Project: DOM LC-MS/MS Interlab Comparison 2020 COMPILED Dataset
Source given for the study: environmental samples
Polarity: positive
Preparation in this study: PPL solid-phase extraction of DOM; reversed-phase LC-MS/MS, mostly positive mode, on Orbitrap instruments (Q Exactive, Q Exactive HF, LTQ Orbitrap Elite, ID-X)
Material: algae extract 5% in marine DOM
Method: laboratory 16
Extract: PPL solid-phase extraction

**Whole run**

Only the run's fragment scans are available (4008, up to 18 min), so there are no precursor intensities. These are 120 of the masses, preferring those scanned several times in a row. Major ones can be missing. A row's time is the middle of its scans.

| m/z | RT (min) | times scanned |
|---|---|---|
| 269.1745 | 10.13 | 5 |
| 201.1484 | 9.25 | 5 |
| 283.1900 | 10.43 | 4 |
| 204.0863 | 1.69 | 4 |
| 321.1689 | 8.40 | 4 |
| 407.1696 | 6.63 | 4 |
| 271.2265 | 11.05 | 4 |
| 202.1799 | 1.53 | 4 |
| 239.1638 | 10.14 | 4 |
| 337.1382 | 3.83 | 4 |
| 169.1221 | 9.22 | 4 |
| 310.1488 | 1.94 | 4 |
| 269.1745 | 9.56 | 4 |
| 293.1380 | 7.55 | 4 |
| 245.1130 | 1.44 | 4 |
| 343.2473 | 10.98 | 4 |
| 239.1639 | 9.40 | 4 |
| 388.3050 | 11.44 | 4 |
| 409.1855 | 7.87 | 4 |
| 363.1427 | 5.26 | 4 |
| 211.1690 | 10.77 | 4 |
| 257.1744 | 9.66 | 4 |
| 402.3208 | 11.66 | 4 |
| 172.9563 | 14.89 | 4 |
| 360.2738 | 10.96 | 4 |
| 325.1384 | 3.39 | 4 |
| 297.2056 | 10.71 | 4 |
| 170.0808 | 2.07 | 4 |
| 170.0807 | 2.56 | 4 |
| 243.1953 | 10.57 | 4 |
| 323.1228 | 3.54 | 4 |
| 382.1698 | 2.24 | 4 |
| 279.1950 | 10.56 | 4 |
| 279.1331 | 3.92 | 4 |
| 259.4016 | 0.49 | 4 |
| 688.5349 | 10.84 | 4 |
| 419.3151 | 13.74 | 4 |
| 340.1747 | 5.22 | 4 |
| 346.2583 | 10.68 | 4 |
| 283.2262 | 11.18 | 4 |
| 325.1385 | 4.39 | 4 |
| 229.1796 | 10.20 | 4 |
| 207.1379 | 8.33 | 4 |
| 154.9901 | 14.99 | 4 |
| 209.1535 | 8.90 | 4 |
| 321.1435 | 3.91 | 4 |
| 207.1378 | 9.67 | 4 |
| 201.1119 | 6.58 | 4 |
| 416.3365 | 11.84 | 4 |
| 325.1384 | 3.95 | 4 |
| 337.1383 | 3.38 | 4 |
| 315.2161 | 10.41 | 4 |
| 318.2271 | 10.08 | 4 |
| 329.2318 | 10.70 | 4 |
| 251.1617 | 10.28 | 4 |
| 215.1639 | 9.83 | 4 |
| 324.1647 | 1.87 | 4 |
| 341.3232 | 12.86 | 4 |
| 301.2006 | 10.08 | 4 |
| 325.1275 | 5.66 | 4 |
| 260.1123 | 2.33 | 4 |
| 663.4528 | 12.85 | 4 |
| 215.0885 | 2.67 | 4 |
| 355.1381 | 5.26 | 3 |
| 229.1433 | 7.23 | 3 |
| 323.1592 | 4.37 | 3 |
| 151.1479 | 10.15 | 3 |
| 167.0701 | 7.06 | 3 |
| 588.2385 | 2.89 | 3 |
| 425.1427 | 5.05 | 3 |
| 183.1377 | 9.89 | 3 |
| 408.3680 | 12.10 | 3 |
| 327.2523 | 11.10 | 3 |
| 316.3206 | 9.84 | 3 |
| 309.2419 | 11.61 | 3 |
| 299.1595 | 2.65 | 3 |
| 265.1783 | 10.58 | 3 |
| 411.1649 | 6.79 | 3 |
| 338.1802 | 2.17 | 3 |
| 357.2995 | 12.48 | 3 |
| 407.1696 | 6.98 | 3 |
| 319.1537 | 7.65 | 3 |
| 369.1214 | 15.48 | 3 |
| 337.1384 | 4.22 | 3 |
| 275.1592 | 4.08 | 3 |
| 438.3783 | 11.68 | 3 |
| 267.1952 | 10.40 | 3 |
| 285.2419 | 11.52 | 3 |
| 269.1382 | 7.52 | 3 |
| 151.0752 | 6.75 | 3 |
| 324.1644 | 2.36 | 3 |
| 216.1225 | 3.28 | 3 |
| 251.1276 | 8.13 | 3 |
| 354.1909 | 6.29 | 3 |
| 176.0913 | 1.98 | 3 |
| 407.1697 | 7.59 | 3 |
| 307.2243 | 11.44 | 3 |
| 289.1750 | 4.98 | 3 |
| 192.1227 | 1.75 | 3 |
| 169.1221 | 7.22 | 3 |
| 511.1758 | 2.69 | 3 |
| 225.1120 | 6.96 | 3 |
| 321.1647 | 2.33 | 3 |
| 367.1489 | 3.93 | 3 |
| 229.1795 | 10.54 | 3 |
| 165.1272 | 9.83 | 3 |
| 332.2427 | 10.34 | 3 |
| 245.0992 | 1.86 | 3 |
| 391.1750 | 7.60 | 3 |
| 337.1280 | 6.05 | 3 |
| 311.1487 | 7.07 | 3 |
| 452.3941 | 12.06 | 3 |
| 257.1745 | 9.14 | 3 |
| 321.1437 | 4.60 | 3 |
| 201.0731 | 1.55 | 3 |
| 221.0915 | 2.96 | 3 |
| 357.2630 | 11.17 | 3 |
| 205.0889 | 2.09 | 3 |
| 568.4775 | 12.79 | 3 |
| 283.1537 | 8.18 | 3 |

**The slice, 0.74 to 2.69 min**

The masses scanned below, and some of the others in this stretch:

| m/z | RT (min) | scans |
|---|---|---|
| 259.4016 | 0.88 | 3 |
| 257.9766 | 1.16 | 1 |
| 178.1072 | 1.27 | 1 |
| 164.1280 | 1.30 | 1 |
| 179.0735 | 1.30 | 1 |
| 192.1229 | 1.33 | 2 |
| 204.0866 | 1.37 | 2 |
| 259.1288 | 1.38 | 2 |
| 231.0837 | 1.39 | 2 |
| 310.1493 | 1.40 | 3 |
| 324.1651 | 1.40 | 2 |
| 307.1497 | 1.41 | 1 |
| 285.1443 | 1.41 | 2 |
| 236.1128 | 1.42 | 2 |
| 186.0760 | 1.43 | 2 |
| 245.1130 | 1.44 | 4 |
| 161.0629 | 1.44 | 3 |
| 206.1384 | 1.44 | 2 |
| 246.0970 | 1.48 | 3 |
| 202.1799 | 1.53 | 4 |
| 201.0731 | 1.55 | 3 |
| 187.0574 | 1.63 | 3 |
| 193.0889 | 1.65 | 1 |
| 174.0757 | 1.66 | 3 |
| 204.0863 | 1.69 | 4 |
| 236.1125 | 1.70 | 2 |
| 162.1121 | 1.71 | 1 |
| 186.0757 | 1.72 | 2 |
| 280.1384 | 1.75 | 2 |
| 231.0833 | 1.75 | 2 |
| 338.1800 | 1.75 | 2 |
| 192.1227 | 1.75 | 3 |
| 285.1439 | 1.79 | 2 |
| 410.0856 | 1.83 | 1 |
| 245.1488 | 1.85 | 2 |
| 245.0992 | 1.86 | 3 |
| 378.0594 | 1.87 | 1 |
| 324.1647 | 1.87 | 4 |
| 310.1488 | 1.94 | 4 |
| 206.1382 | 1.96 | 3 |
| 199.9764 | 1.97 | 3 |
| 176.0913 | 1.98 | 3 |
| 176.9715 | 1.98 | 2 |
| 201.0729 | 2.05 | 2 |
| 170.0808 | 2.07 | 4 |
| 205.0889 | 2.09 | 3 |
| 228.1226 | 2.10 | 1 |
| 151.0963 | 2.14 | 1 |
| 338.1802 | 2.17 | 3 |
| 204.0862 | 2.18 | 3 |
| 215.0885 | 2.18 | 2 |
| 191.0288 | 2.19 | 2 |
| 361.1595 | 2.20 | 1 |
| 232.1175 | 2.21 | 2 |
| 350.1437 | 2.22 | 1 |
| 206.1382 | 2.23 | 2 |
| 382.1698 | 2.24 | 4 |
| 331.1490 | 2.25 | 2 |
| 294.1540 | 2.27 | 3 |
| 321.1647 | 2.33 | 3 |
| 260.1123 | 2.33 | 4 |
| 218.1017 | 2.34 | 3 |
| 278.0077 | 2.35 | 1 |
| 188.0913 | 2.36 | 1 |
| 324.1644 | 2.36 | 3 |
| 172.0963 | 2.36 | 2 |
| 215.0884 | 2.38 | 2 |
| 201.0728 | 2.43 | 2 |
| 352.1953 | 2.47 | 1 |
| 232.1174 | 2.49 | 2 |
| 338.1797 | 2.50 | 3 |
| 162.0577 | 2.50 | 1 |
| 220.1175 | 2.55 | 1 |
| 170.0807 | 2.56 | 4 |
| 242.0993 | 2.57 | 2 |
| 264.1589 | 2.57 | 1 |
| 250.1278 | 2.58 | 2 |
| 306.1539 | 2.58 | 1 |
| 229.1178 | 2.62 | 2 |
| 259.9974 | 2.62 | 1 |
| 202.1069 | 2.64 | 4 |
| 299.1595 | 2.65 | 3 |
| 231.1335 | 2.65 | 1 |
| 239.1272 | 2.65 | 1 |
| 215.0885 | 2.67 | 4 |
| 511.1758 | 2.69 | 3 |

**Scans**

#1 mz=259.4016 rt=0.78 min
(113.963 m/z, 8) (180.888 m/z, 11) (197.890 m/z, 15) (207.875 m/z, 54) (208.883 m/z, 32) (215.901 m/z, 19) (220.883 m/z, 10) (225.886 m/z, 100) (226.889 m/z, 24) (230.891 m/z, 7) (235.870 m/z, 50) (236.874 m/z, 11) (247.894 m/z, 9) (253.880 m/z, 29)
Likely inorganic or metal-containing ion.

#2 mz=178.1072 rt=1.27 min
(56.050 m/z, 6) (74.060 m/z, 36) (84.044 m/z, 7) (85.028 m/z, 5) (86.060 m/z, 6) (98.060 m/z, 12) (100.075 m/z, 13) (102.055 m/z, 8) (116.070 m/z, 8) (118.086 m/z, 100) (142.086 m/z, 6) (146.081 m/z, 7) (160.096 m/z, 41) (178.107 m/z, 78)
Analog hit: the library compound | CC(NC(CCCC(=O)O)C(=O)O)C(O)O | [M+H]+ | delta -58.0055 | -C2H2O2. (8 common, 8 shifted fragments) That gives C7H15NO4 ([M+H]+). Treat the relationship as a lead only.
Fragment ions: 178.107 = C7H16NO4+ (precursor); 160.096 = C7H14NO3+ (H2O lost); 146.081 = C6H12NO3+ (CH4O lost); 118.086 = C5H12NO2+ (C2H4O2 lost); 116.070 = C5H10NO2+ (C2H6O2 lost); 102.055 = C4H8NO2+ (C3H8O2 lost); 100.075 = C5H10NO+ (C2H6O3 lost); 98.060 = C5H8NO+; 86.060 = C4H8NO+ (C3H8O3 lost); 74.060 = C3H8NO+; 56.050 = C3H6N+

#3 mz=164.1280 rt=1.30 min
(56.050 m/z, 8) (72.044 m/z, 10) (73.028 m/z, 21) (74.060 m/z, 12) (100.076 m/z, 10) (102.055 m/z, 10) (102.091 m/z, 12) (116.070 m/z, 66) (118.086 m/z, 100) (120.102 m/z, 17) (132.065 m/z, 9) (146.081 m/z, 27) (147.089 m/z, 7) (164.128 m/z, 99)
The ion is C7H18NO3+.
Fragment ions: 164.128 = C7H18NO3+ (precursor); 120.102 = C5H14NO2+ (C2H4O lost); 118.086 = C5H12NO2+ (C2H6O lost); 116.070 = C5H10NO2+; 102.091 = C5H12NO+ (C2H6O2 lost); 102.055 = C4H8NO2+; 100.076 = C5H10NO+; 74.060 = C3H8NO+ (C4H10O2 lost); 73.028 = C3H5O2+; 72.044 = C3H6NO+; 56.050 = C3H6N+
Candidates for C7H18NO3 [M]+, with the chance of each: tris(2-hydroxyethyl)-methylazanium, C[N+](CCO)(CCO)CCO 52%; none of these 48%

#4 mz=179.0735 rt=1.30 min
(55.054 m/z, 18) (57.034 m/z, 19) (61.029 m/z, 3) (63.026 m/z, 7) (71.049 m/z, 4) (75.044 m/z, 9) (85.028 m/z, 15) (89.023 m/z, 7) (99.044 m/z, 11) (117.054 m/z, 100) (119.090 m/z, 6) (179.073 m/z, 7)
[M+H]+ of C7H14O3S; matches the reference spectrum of C[S+](C)CCC(O)CC(=O)[O-].
Fragment ions: 179.073 = C7H15O3S+ (precursor); 117.054 = C5H9O3+ (C2H6S lost); 99.044 = C5H7O2+; 89.023 = C3H5O3+ (C4H10S lost); 75.044 = C3H7O2+; 71.049 = C4H7O+; 63.026 = C2H7S+; 61.029 = C2H5O2+; 57.034 = C3H5O+; 55.054 = C4H7+

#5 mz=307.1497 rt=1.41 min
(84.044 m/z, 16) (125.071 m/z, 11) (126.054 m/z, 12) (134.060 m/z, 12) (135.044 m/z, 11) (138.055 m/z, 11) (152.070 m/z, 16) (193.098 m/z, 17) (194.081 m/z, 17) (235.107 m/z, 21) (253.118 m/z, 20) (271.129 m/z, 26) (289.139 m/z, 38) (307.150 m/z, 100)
Likely formula C12H22N2O7 ([M+H]+, ion C12H23N2O7+).
Fragment ions: 307.150 = C12H23N2O7+ (precursor); 289.139 = C12H21N2O6+ (H2O lost); 271.129 = C12H19N2O5+ (2 H2O lost); 253.118 = C12H17N2O4+ (3 H2O lost); 235.107 = C12H15N2O3+; 194.081 = C10H12NO3+; 193.098 = C10H13N2O2+; 152.070 = C8H10NO2+; 138.055 = C7H8NO2+; 135.044 = C8H7O2+; 134.060 = C8H8NO+; 126.054 = C6H8NO2+; 125.071 = C6H9N2O+; 84.044 = C4H6NO+

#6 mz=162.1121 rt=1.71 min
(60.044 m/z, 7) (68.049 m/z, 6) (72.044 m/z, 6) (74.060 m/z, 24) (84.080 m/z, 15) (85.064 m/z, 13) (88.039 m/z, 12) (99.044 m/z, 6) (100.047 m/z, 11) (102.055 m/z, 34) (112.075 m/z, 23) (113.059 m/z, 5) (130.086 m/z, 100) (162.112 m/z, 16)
The ion is C7H16NO3+.
Fragment ions: 162.112 = C7H16NO3+ (precursor); 130.086 = C6H12NO2+ (CH4O lost); 113.059 = C6H9O2+; 112.075 = C6H10NO+; 102.055 = C4H8NO2+ (C3H8O lost); 99.044 = C5H7O2+; 88.039 = C3H6NO2+ (C4H10O lost); 85.064 = C5H9O+ (C2H7NO2 lost); 84.080 = C5H10N+ (C2H6O3 lost); 74.060 = C3H8NO+ (C4H8O2 lost); 72.044 = C3H6NO+ (C4H10O2 lost); 68.049 = C4H6N+; 60.044 = C2H6NO+

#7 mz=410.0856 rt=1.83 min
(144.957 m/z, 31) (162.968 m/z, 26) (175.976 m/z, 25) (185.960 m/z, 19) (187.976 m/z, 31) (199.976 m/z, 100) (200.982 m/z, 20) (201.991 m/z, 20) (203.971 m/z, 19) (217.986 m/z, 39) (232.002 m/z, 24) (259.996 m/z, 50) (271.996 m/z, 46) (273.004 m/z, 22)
Unassigned.

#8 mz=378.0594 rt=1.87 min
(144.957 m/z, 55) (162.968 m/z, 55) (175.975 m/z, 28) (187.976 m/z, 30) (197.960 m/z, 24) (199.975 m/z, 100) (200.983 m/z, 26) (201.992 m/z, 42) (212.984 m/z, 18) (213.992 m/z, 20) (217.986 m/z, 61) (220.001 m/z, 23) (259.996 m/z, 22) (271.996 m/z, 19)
Likely inorganic or metal-containing ion.

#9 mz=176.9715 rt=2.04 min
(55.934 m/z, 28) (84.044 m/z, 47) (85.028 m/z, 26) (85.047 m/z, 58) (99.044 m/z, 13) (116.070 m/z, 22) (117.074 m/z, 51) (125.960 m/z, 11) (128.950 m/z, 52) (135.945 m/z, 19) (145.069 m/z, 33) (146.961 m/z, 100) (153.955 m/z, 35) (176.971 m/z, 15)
Likely inorganic or metal-containing ion. A better scan would help confirm this.

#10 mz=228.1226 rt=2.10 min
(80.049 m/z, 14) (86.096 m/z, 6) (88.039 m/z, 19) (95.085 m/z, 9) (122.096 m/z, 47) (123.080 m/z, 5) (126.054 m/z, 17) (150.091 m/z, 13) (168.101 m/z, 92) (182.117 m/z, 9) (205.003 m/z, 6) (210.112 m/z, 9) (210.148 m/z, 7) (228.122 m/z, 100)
The ion is C11H18NO4+. Class: Carboxylic acids and derivatives.
Fragment ions: 228.122 = C11H18NO4+ (precursor); 210.112 = C11H16NO3+ (H2O lost); 182.117 = C10H16NO2+ (CH2O2 lost); 168.101 = C9H14NO2+ (C2H4O2 lost); 150.091 = C9H12NO+ (C2H6O3 lost); 126.054 = C6H8NO2+; 123.080 = C8H11O+; 122.096 = C8H12N+; 95.085 = C7H11+; 88.039 = C3H6NO2+; 86.096 = C5H12N+; 80.049 = C5H6N+

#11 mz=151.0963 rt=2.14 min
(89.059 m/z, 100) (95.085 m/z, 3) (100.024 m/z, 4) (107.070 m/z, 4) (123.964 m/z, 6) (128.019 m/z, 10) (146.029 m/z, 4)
Likely formula C6H14O4 ([M+H]+, ion C6H15O4+). Class: Organooxygen compounds.
Fragment ions: 107.070 = C4H11O3+ (C2H4O lost); 89.059 = C4H9O2+ (C2H6O2 lost)
Candidates for C6H14O4 [M+H]+, with the chance of each: Triethylene glycol, OCCOCCOCCO 53%; none of these 47%

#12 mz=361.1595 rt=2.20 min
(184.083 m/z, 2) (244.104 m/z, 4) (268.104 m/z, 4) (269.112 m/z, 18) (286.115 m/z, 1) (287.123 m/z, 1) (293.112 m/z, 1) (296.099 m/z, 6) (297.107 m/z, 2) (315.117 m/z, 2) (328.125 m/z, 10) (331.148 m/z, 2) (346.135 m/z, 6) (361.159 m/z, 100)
Likely formula C15H24N2O8 ([M+H]+, ion C15H25N2O8+). Class: Carboxylic acids and derivatives.
Fragment ions: 361.159 = C15H25N2O8+ (precursor); 346.135 = C14H22N2O8+•; 331.148 = C14H23N2O7+ (CH2O lost); 328.125 = C14H20N2O7+•; 297.107 = C13H17N2O6+; 296.099 = C13H16N2O6+•; 293.112 = C14H17N2O5+; 287.123 = C12H19N2O6+ (C3H6O2 lost); 269.112 = C12H17N2O5+ (C3H8O3 lost); 268.104 = C12H16N2O5+•; 244.104 = C10H16N2O5+•

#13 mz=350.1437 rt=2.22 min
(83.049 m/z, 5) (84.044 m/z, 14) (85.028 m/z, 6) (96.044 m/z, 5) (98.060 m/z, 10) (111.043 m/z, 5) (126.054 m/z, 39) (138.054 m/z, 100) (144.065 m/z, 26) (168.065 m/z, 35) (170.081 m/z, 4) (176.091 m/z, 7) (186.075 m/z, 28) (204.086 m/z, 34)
The ion is C14H24NO9+.
Fragment ions: 204.086 = C8H14NO5+; 186.075 = C8H12NO4+; 176.091 = C7H14NO4+; 170.081 = C8H12NO3+; 168.065 = C8H10NO3+; 144.065 = C6H10NO3+; 138.054 = C7H8NO2+; 126.054 = C6H8NO2+; 111.043 = C6H7O2+; 98.060 = C5H8NO+; 96.044 = C5H6NO+; 85.028 = C4H5O2+; 84.044 = C4H6NO+; 83.049 = C5H7O+

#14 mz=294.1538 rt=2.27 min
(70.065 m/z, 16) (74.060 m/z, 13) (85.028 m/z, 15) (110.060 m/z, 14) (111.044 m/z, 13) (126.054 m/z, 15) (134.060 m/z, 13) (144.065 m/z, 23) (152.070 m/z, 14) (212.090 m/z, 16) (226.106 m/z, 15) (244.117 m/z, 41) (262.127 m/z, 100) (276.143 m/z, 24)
Likely formula C12H23NO7 ([M+H]+, ion C12H24NO7+). Class: Organooxygen compounds.
Fragment ions: 276.143 = C12H22NO6+ (H2O lost); 262.127 = C11H20NO6+ (CH4O lost); 244.117 = C11H18NO5+; 212.090 = C10H14NO4+; 152.070 = C8H10NO2+; 144.065 = C6H10NO3+; 134.060 = C8H8NO+; 126.054 = C6H8NO2+; 111.044 = C6H7O2+; 110.060 = C6H8NO+; 85.028 = C4H5O2+; 74.060 = C3H8NO+; 70.065 = C4H8N+

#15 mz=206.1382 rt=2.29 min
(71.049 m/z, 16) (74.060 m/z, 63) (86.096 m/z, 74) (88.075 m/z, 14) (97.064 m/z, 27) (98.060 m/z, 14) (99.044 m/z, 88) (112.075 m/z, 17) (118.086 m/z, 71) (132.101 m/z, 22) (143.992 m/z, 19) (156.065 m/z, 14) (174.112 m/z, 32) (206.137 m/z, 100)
The ion is C9H20NO4+.
Fragment ions: 206.137 = C9H20NO4+ (precursor); 174.112 = C8H16NO3+ (CH4O lost); 132.101 = C6H14NO2+ (C3H6O2 lost); 118.086 = C5H12NO2+ (C4H8O2 lost); 112.075 = C6H10NO+; 99.044 = C5H7O2+; 98.060 = C5H8NO+; 97.064 = C6H9O+; 88.075 = C4H10NO+; 86.096 = C5H12N+; 74.060 = C3H8NO+; 71.049 = C4H7O+

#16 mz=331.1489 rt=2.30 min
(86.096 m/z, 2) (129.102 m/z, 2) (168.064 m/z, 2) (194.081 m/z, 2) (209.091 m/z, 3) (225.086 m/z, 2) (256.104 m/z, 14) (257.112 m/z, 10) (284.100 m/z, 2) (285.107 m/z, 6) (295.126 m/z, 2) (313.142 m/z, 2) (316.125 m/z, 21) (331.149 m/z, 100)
Likely formula C14H22N2O7 ([M+H]+, ion C14H23N2O7+). Class: Carboxylic acids and derivatives.
Fragment ions: 331.149 = C14H23N2O7+ (precursor); 316.125 = C13H20N2O7+•; 285.107 = C12H17N2O6+ (C2H6O lost); 257.112 = C11H17N2O5+ (C3H6O2 lost); 256.104 = C11H16N2O5+•; 225.086 = C10H13N2O4+; 209.091 = C10H13N2O3+; 194.081 = C10H12NO3+; 168.064 = C8H10NO3+; 129.102 = C6H13N2O+; 86.096 = C5H12N+

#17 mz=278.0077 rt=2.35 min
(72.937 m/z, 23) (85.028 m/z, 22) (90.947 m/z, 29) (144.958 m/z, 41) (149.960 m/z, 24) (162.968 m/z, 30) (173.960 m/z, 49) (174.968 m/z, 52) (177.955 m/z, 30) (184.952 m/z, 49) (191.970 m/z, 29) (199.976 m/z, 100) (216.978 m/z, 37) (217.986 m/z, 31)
Likely inorganic or metal-containing ion.

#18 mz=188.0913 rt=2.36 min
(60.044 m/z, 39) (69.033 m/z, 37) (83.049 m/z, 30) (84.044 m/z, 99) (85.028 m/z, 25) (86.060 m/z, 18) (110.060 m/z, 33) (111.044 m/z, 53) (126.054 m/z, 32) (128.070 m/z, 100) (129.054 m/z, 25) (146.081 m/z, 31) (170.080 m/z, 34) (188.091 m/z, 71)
The ion is C8H14NO4+. Class: Organooxygen compounds.
Fragment ions: 188.091 = C8H14NO4+ (precursor); 170.080 = C8H12NO3+ (H2O lost); 146.081 = C6H12NO3+ (C2H2O lost); 129.054 = C6H9O3+ (C2H5NO lost); 128.070 = C6H10NO2+ (C2H4O2 lost); 126.054 = C6H8NO2+ (C2H6O2 lost); 111.044 = C6H7O2+ (C2H7NO2 lost); 110.060 = C6H8NO+ (C2H6O3 lost); 86.060 = C4H8NO+; 85.028 = C4H5O2+; 84.044 = C4H6NO+; 83.049 = C5H7O+; 69.033 = C4H5O+; 60.044 = C2H6NO+

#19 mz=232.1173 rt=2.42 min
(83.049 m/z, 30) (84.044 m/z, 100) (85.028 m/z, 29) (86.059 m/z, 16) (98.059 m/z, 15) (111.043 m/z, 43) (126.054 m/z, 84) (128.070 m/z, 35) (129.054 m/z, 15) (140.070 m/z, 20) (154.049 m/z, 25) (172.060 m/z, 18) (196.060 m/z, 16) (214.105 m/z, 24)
The ion is C10H18NO5+.
Fragment ions: 172.060 = C7H10NO4+ (C3H8O lost); 154.049 = C7H8NO3+; 140.070 = C7H10NO2+ (C3H8O3 lost); 129.054 = C6H9O3+; 128.070 = C6H10NO2+; 126.054 = C6H8NO2+; 111.043 = C6H7O2+; 98.059 = C5H8NO+; 86.059 = C4H8NO+; 85.028 = C4H5O2+; 84.044 = C4H6NO+; 83.049 = C5H7O+

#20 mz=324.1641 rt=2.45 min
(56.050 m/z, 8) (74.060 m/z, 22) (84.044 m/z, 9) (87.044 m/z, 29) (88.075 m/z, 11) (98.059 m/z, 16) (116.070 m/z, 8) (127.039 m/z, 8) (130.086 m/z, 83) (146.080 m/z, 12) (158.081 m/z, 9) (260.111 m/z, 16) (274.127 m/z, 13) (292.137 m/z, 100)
Likely formula C13H25NO8 ([M+H]+, ion C13H26NO8+). Class: Organooxygen compounds.
Fragment ions: 292.137 = C12H22NO7+ (CH4O lost); 274.127 = C12H20NO6+; 260.111 = C11H18NO6+; 158.081 = C7H12NO3+; 146.080 = C6H12NO3+; 130.086 = C6H12NO2+; 127.039 = C6H7O3+; 116.070 = C5H10NO2+; 98.059 = C5H8NO+; 88.075 = C4H10NO+; 87.044 = C4H7O2+; 84.044 = C4H6NO+; 74.060 = C3H8NO+; 56.050 = C3H6N+

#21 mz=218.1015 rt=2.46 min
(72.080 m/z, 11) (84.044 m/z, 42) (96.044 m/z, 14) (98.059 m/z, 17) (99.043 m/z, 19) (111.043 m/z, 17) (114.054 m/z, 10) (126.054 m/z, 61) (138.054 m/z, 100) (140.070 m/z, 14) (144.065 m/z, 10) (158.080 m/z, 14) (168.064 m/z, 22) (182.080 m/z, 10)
The ion is C9H16NO5+.
Fragment ions: 182.080 = C9H12NO3+ (2 H2O lost); 168.064 = C8H10NO3+; 158.080 = C7H12NO3+ (C2H4O2 lost); 144.065 = C6H10NO3+ (C3H6O2 lost); 140.070 = C7H10NO2+ (C2H6O3 lost); 138.054 = C7H8NO2+; 126.054 = C6H8NO2+ (C3H8O3 lost); 114.054 = C5H8NO2+; 111.043 = C6H7O2+; 99.043 = C5H7O2+; 98.059 = C5H8NO+; 96.044 = C5H6NO+; 84.044 = C4H6NO+; 72.080 = C4H10N+

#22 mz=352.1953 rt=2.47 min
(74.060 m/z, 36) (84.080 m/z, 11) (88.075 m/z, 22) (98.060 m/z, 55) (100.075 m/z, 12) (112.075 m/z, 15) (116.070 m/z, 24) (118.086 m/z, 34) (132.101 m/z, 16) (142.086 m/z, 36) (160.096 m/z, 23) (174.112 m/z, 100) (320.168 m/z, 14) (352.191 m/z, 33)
Likely formula C15H29NO8 ([M+H]+, ion C15H30NO8+). Class: Organooxygen compounds.
Fragment ions: 174.112 = C8H16NO3+; 160.096 = C7H14NO3+; 142.086 = C7H12NO2+; 132.101 = C6H14NO2+; 118.086 = C5H12NO2+; 116.070 = C5H10NO2+; 112.075 = C6H10NO+; 100.075 = C5H10NO+; 98.060 = C5H8NO+; 88.075 = C4H10NO+; 84.080 = C5H10N+; 74.060 = C3H8NO+

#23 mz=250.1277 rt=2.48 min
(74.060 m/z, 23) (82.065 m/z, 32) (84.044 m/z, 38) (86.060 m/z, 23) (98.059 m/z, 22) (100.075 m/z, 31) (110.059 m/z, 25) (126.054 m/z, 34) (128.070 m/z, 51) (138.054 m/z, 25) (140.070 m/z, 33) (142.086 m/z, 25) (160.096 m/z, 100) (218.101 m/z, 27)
Likely formula C10H19NO6 ([M+H]+, ion C10H20NO6+).
Fragment ions: 218.101 = C9H16NO5+ (CH4O lost); 160.096 = C7H14NO3+ (C3H6O3 lost); 142.086 = C7H12NO2+; 140.070 = C7H10NO2+; 138.054 = C7H8NO2+; 128.070 = C6H10NO2+; 126.054 = C6H8NO2+; 110.059 = C6H8NO+; 100.075 = C5H10NO+; 98.059 = C5H8NO+; 86.060 = C4H8NO+; 84.044 = C4H6NO+; 82.065 = C5H8N+; 74.060 = C3H8NO+

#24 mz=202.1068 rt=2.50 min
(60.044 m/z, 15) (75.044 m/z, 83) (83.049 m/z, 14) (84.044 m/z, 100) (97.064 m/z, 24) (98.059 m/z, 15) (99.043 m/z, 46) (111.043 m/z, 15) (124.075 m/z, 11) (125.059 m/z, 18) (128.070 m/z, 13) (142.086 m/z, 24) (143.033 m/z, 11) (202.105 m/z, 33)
The ion is C9H16NO4+.
Fragment ions: 202.105 = C9H16NO4+ (precursor); 143.033 = C6H7O4+ (C3H9N lost); 142.086 = C7H12NO2+ (C2H4O2 lost); 128.070 = C6H10NO2+ (C3H6O2 lost); 125.059 = C7H9O2+ (C2H7NO2 lost); 124.075 = C7H10NO+ (C2H6O3 lost); 111.043 = C6H7O2+ (C3H9NO2 lost); 99.043 = C5H7O2+; 98.059 = C5H8NO+; 97.064 = C6H9O+; 84.044 = C4H6NO+; 83.049 = C5H7O+; 75.044 = C3H7O2+; 60.044 = C2H6NO+

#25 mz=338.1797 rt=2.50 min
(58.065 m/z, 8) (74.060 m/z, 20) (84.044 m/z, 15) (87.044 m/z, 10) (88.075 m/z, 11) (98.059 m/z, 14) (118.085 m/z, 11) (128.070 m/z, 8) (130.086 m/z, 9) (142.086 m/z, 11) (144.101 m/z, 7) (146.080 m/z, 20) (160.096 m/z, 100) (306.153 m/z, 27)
Likely formula C14H27NO8 ([M+H]+, ion C14H28NO8+). Class: Organooxygen compounds.
Fragment ions: 160.096 = C7H14NO3+; 146.080 = C6H12NO3+; 144.101 = C7H14NO2+; 142.086 = C7H12NO2+; 130.086 = C6H12NO2+; 128.070 = C6H10NO2+; 118.085 = C5H12NO2+; 98.059 = C5H8NO+; 88.075 = C4H10NO+; 87.044 = C4H7O2+; 84.044 = C4H6NO+; 74.060 = C3H8NO+; 58.065 = C3H8N+

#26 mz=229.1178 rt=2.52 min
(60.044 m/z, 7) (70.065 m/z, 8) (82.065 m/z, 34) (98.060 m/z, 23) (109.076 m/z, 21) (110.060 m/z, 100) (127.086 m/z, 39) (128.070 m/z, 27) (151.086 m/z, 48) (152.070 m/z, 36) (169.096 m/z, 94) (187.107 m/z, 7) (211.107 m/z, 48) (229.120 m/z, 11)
The ion is C10H17N2O4+.
Fragment ions: 229.120 = C10H17N2O4+ (precursor); 211.107 = C10H15N2O3+ (H2O lost); 187.107 = C8H15N2O3+ (C2H2O lost); 169.096 = C8H13N2O2+ (C2H4O2 lost); 152.070 = C8H10NO2+ (C2H7NO2 lost); 151.086 = C8H11N2O+ (C2H6O3 lost); 128.070 = C6H10NO2+; 127.086 = C6H11N2O+; 110.060 = C6H8NO+; 109.076 = C6H9N2+; 98.060 = C5H8NO+; 82.065 = C5H8N+; 70.065 = C4H8N+; 60.044 = C2H6NO+
Candidates for C10H18N2O5 [M+H-H2O]+, with the chance of each: CC(=O)NC1C(O)OC(C)C(O)C1NC(C)=O 5%; 2,4-diacetamido-2,4,6-trideoxy-altrose, CC(=O)NC1C(C)OC(O)C(NC(C)=O)C1O 5%; none of these 90%

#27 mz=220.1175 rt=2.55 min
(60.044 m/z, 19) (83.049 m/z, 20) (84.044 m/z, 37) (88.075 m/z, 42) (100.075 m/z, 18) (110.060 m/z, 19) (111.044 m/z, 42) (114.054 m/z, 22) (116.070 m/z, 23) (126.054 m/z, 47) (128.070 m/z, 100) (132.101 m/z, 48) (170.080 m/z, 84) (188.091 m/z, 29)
Likely formula C9H17NO5 ([M+H]+, ion C9H18NO5+). Class: Organooxygen compounds.
Fragment ions: 188.091 = C8H14NO4+ (CH4O lost); 170.080 = C8H12NO3+; 132.101 = C6H14NO2+ (C3H4O3 lost); 128.070 = C6H10NO2+ (C3H8O3 lost); 126.054 = C6H8NO2+; 116.070 = C5H10NO2+; 114.054 = C5H8NO2+; 111.044 = C6H7O2+; 110.060 = C6H8NO+; 100.075 = C5H10NO+; 88.075 = C4H10NO+; 84.044 = C4H6NO+; 83.049 = C5H7O+; 60.044 = C2H6NO+

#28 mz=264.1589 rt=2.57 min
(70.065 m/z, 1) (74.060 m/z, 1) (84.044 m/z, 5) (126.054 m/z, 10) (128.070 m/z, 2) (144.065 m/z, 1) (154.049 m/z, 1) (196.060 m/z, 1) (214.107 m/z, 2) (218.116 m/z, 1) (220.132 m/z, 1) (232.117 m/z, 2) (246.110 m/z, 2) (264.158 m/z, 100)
The ion is C15H22NO3+.
Fragment ions: 264.158 = C15H22NO3+ (precursor); 154.049 = C7H8NO3+; 144.065 = C6H10NO3+; 128.070 = C6H10NO2+; 126.054 = C6H8NO2+; 84.044 = C4H6NO+; 74.060 = C3H8NO+; 70.065 = C4H8N+

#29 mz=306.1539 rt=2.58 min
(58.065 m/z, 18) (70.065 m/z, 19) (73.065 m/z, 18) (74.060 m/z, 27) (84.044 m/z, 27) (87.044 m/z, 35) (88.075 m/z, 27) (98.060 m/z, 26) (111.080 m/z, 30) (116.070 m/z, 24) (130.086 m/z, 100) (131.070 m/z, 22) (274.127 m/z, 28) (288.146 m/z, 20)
Ion formula probably C13H24NO7+.
Fragment ions: 131.070 = C6H11O3+; 130.086 = C6H12NO2+; 116.070 = C5H10NO2+; 111.080 = C7H11O+; 98.060 = C5H8NO+; 88.075 = C4H10NO+; 87.044 = C4H7O2+; 84.044 = C4H6NO+; 74.060 = C3H8NO+; 73.065 = C4H9O+; 70.065 = C4H8N+; 58.065 = C3H8N+

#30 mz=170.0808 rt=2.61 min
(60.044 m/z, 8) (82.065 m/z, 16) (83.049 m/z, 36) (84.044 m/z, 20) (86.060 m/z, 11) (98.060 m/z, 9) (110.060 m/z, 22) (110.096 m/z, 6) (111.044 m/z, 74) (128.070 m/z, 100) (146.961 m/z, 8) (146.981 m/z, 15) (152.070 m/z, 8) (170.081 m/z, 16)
The ion is C8H12NO3+. May be an in-source fragment.
Fragment ions: 170.081 = C8H12NO3+ (precursor); 152.070 = C8H10NO2+ (H2O lost); 128.070 = C6H10NO2+ (C2H2O lost); 111.044 = C6H7O2+ (C2H5NO lost); 110.060 = C6H8NO+ (C2H4O2 lost); 98.060 = C5H8NO+ (C3H4O2 lost); 86.060 = C4H8NO+ (C4H4O2 lost); 84.044 = C4H6NO+ (C4H6O2 lost); 83.049 = C5H7O+ (C3H5NO2 lost); 82.065 = C5H8N+ (C3H4O3 lost); 60.044 = C2H6NO+

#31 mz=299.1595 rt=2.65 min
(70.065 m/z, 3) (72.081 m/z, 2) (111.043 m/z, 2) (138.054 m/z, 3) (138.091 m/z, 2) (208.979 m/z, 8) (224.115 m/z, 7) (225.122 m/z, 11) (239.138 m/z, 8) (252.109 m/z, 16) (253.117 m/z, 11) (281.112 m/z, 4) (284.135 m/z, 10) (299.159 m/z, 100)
Ion formula probably C14H23N2O5+.
Fragment ions: 299.159 = C14H23N2O5+ (precursor); 284.135 = C13H20N2O5+•; 253.117 = C12H17N2O4+ (C2H6O lost); 252.109 = C12H16N2O4+•; 239.138 = C12H19N2O3+ (C2H4O2 lost); 225.122 = C11H17N2O3+ (C3H6O2 lost); 224.115 = C11H16N2O3+•; 138.091 = C8H12NO+; 138.054 = C7H8NO2+; 111.043 = C6H7O2+; 72.081 = C4H10N+; 70.065 = C4H8N+

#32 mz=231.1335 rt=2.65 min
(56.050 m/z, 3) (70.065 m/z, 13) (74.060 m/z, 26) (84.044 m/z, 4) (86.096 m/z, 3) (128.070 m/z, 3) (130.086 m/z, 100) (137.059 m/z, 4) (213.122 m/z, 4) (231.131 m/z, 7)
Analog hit: H-thr-pro-oh | CC(O)C(N)C(=O)N1CCCC1C(=O)O | [M+H]+ | delta +14.0157 | +CH2. 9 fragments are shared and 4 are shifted. Formula C10H18N2O4, [M+H]+. Reads as one more CH2 (methylated form or homolog). Treat the relationship as a lead only.
Fragment ions: 231.131 = C10H19N2O4+ (precursor); 130.086 = C6H12NO2+; 128.070 = C6H10NO2+; 86.096 = C5H12N+; 84.044 = C4H6NO+; 74.060 = C3H8NO+; 70.065 = C4H8N+; 56.050 = C3H6N+

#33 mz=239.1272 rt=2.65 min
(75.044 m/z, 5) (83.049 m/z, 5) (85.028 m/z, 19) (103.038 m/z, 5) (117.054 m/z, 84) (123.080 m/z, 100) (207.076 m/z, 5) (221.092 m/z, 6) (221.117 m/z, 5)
Likely formula C13H18O4 ([M+H]+, ion C13H19O4+).
Fragment ions: 221.117 = C13H17O3+ (H2O lost); 123.080 = C8H11O+; 117.054 = C5H9O3+; 103.038 = C4H7O3+; 85.028 = C4H5O2+; 83.049 = C5H7O+; 75.044 = C3H7O2+

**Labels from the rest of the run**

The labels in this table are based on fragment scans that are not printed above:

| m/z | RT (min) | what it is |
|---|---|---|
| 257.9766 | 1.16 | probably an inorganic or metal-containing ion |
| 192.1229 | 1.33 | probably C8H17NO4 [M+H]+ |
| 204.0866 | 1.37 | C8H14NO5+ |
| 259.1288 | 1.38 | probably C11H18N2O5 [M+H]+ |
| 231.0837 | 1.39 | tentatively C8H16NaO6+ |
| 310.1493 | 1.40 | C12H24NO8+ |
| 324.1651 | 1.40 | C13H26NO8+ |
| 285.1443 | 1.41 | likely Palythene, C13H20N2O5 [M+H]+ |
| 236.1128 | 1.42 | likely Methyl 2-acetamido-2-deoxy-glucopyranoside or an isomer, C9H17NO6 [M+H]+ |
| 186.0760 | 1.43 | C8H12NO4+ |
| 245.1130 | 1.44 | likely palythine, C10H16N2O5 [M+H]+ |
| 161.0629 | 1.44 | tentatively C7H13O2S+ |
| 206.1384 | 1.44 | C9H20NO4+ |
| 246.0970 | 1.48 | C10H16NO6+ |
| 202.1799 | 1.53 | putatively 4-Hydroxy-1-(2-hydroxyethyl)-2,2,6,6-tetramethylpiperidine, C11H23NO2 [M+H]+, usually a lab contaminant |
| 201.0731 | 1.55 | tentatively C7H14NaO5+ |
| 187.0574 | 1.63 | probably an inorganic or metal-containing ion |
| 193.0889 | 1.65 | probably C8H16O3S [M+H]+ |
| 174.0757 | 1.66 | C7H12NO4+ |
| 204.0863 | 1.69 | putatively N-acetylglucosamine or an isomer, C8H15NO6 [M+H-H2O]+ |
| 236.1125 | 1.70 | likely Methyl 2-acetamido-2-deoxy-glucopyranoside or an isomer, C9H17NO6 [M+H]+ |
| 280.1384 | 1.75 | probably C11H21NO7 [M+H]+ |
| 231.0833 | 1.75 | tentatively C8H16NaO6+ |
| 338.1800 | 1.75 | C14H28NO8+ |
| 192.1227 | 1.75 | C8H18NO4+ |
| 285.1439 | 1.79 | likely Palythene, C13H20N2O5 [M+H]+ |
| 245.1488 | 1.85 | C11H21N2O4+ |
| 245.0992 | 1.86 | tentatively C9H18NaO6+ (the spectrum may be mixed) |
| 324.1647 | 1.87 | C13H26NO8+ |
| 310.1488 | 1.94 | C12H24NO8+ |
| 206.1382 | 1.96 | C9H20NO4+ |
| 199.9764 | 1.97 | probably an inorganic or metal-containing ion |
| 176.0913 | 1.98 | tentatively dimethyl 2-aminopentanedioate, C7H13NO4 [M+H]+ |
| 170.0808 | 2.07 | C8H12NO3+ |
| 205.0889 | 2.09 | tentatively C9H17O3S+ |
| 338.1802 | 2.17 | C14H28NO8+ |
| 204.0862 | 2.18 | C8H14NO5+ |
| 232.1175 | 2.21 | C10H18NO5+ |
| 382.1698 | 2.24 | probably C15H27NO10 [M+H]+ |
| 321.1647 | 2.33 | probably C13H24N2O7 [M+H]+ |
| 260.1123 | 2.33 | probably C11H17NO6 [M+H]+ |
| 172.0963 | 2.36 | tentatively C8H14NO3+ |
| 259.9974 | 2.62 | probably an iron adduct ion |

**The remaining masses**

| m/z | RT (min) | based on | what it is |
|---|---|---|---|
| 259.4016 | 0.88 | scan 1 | probably an inorganic or metal-containing ion |
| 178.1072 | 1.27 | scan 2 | probably C7H15NO4 [M+H]+ |
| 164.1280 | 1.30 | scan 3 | C7H18NO3+ |
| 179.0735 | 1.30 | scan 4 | putatively C[S+](C)CCC(O)CC(=O)[O-], C7H14O3S [M+H]+ |
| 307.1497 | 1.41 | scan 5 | probably C12H22N2O7 [M+H]+ |
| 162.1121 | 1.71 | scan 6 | C7H16NO3+ |
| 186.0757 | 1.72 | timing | probably [M+H-2H2O]+ of the molecule that gives 204.0863 (putatively N-acetylglucosamine or an isomer) |
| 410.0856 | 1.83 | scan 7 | unassigned |
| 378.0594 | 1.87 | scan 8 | probably an inorganic or metal-containing ion |
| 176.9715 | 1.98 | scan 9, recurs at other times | probably an inorganic or metal-containing ion (perhaps background, or a peak's tail) |
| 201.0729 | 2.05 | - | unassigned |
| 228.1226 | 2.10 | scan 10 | C11H18NO4+ |
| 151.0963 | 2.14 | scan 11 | probably C6H14O4 [M+H]+ |
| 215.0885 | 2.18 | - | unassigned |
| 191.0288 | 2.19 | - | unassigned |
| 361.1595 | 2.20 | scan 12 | probably C15H24N2O8 [M+H]+ |
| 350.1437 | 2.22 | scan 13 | C14H24NO9+ |
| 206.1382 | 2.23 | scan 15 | C9H20NO4+ |
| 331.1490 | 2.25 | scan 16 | probably C14H22N2O7 [M+H]+ |
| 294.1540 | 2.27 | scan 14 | probably C12H23NO7 [M+H]+ |
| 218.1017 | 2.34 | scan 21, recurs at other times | C9H16NO5+ (perhaps background, or a peak's tail) |
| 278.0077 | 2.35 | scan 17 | probably an inorganic or metal-containing ion |
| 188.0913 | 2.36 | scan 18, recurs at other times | C8H14NO4+ (perhaps background, or a peak's tail) |
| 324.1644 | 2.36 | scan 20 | probably C13H25NO8 [M+H]+ |
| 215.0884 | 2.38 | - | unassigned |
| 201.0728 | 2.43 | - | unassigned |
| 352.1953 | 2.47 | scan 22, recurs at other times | probably C15H29NO8 [M+H]+ (perhaps background, or a peak's tail) |
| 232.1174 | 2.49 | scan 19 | C10H18NO5+ |
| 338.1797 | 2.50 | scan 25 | probably C14H27NO8 [M+H]+ |
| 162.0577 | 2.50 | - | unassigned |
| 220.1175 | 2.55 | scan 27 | probably C9H17NO5 [M+H]+ |
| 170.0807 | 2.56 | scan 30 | C8H12NO3+ |
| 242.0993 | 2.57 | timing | probably [M+Na]+ of the molecule that gives 220.1175 (C9H17NO5) |
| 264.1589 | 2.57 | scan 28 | C15H22NO3+ |
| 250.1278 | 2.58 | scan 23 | probably C10H19NO6 [M+H]+ |
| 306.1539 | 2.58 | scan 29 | tentatively C13H24NO7+ |
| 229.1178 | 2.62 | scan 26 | C10H17N2O4+ |
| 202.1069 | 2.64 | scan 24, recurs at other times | C9H16NO4+ (perhaps background, or a peak's tail) |
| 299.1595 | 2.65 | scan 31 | tentatively C14H23N2O5+ |
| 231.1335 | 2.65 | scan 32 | probably C10H18N2O4 [M+H]+ |
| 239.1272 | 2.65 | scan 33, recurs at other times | probably C13H18O4 [M+H]+ (perhaps background, or a peak's tail) |
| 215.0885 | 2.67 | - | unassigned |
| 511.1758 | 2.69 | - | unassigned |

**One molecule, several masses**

- At 1.69 min, 2 masses probably come from one molecule, putatively N-acetylglucosamine or an isomer (C8H15NO6): 204.0863 [M+H-H2O]+ and 186.0757 [M+H-2H2O]+.
- At 2.55 min, 2 masses probably come from one molecule, C9H17NO5: 220.1175 [M+H]+ and 242.0993 [M+Na]+.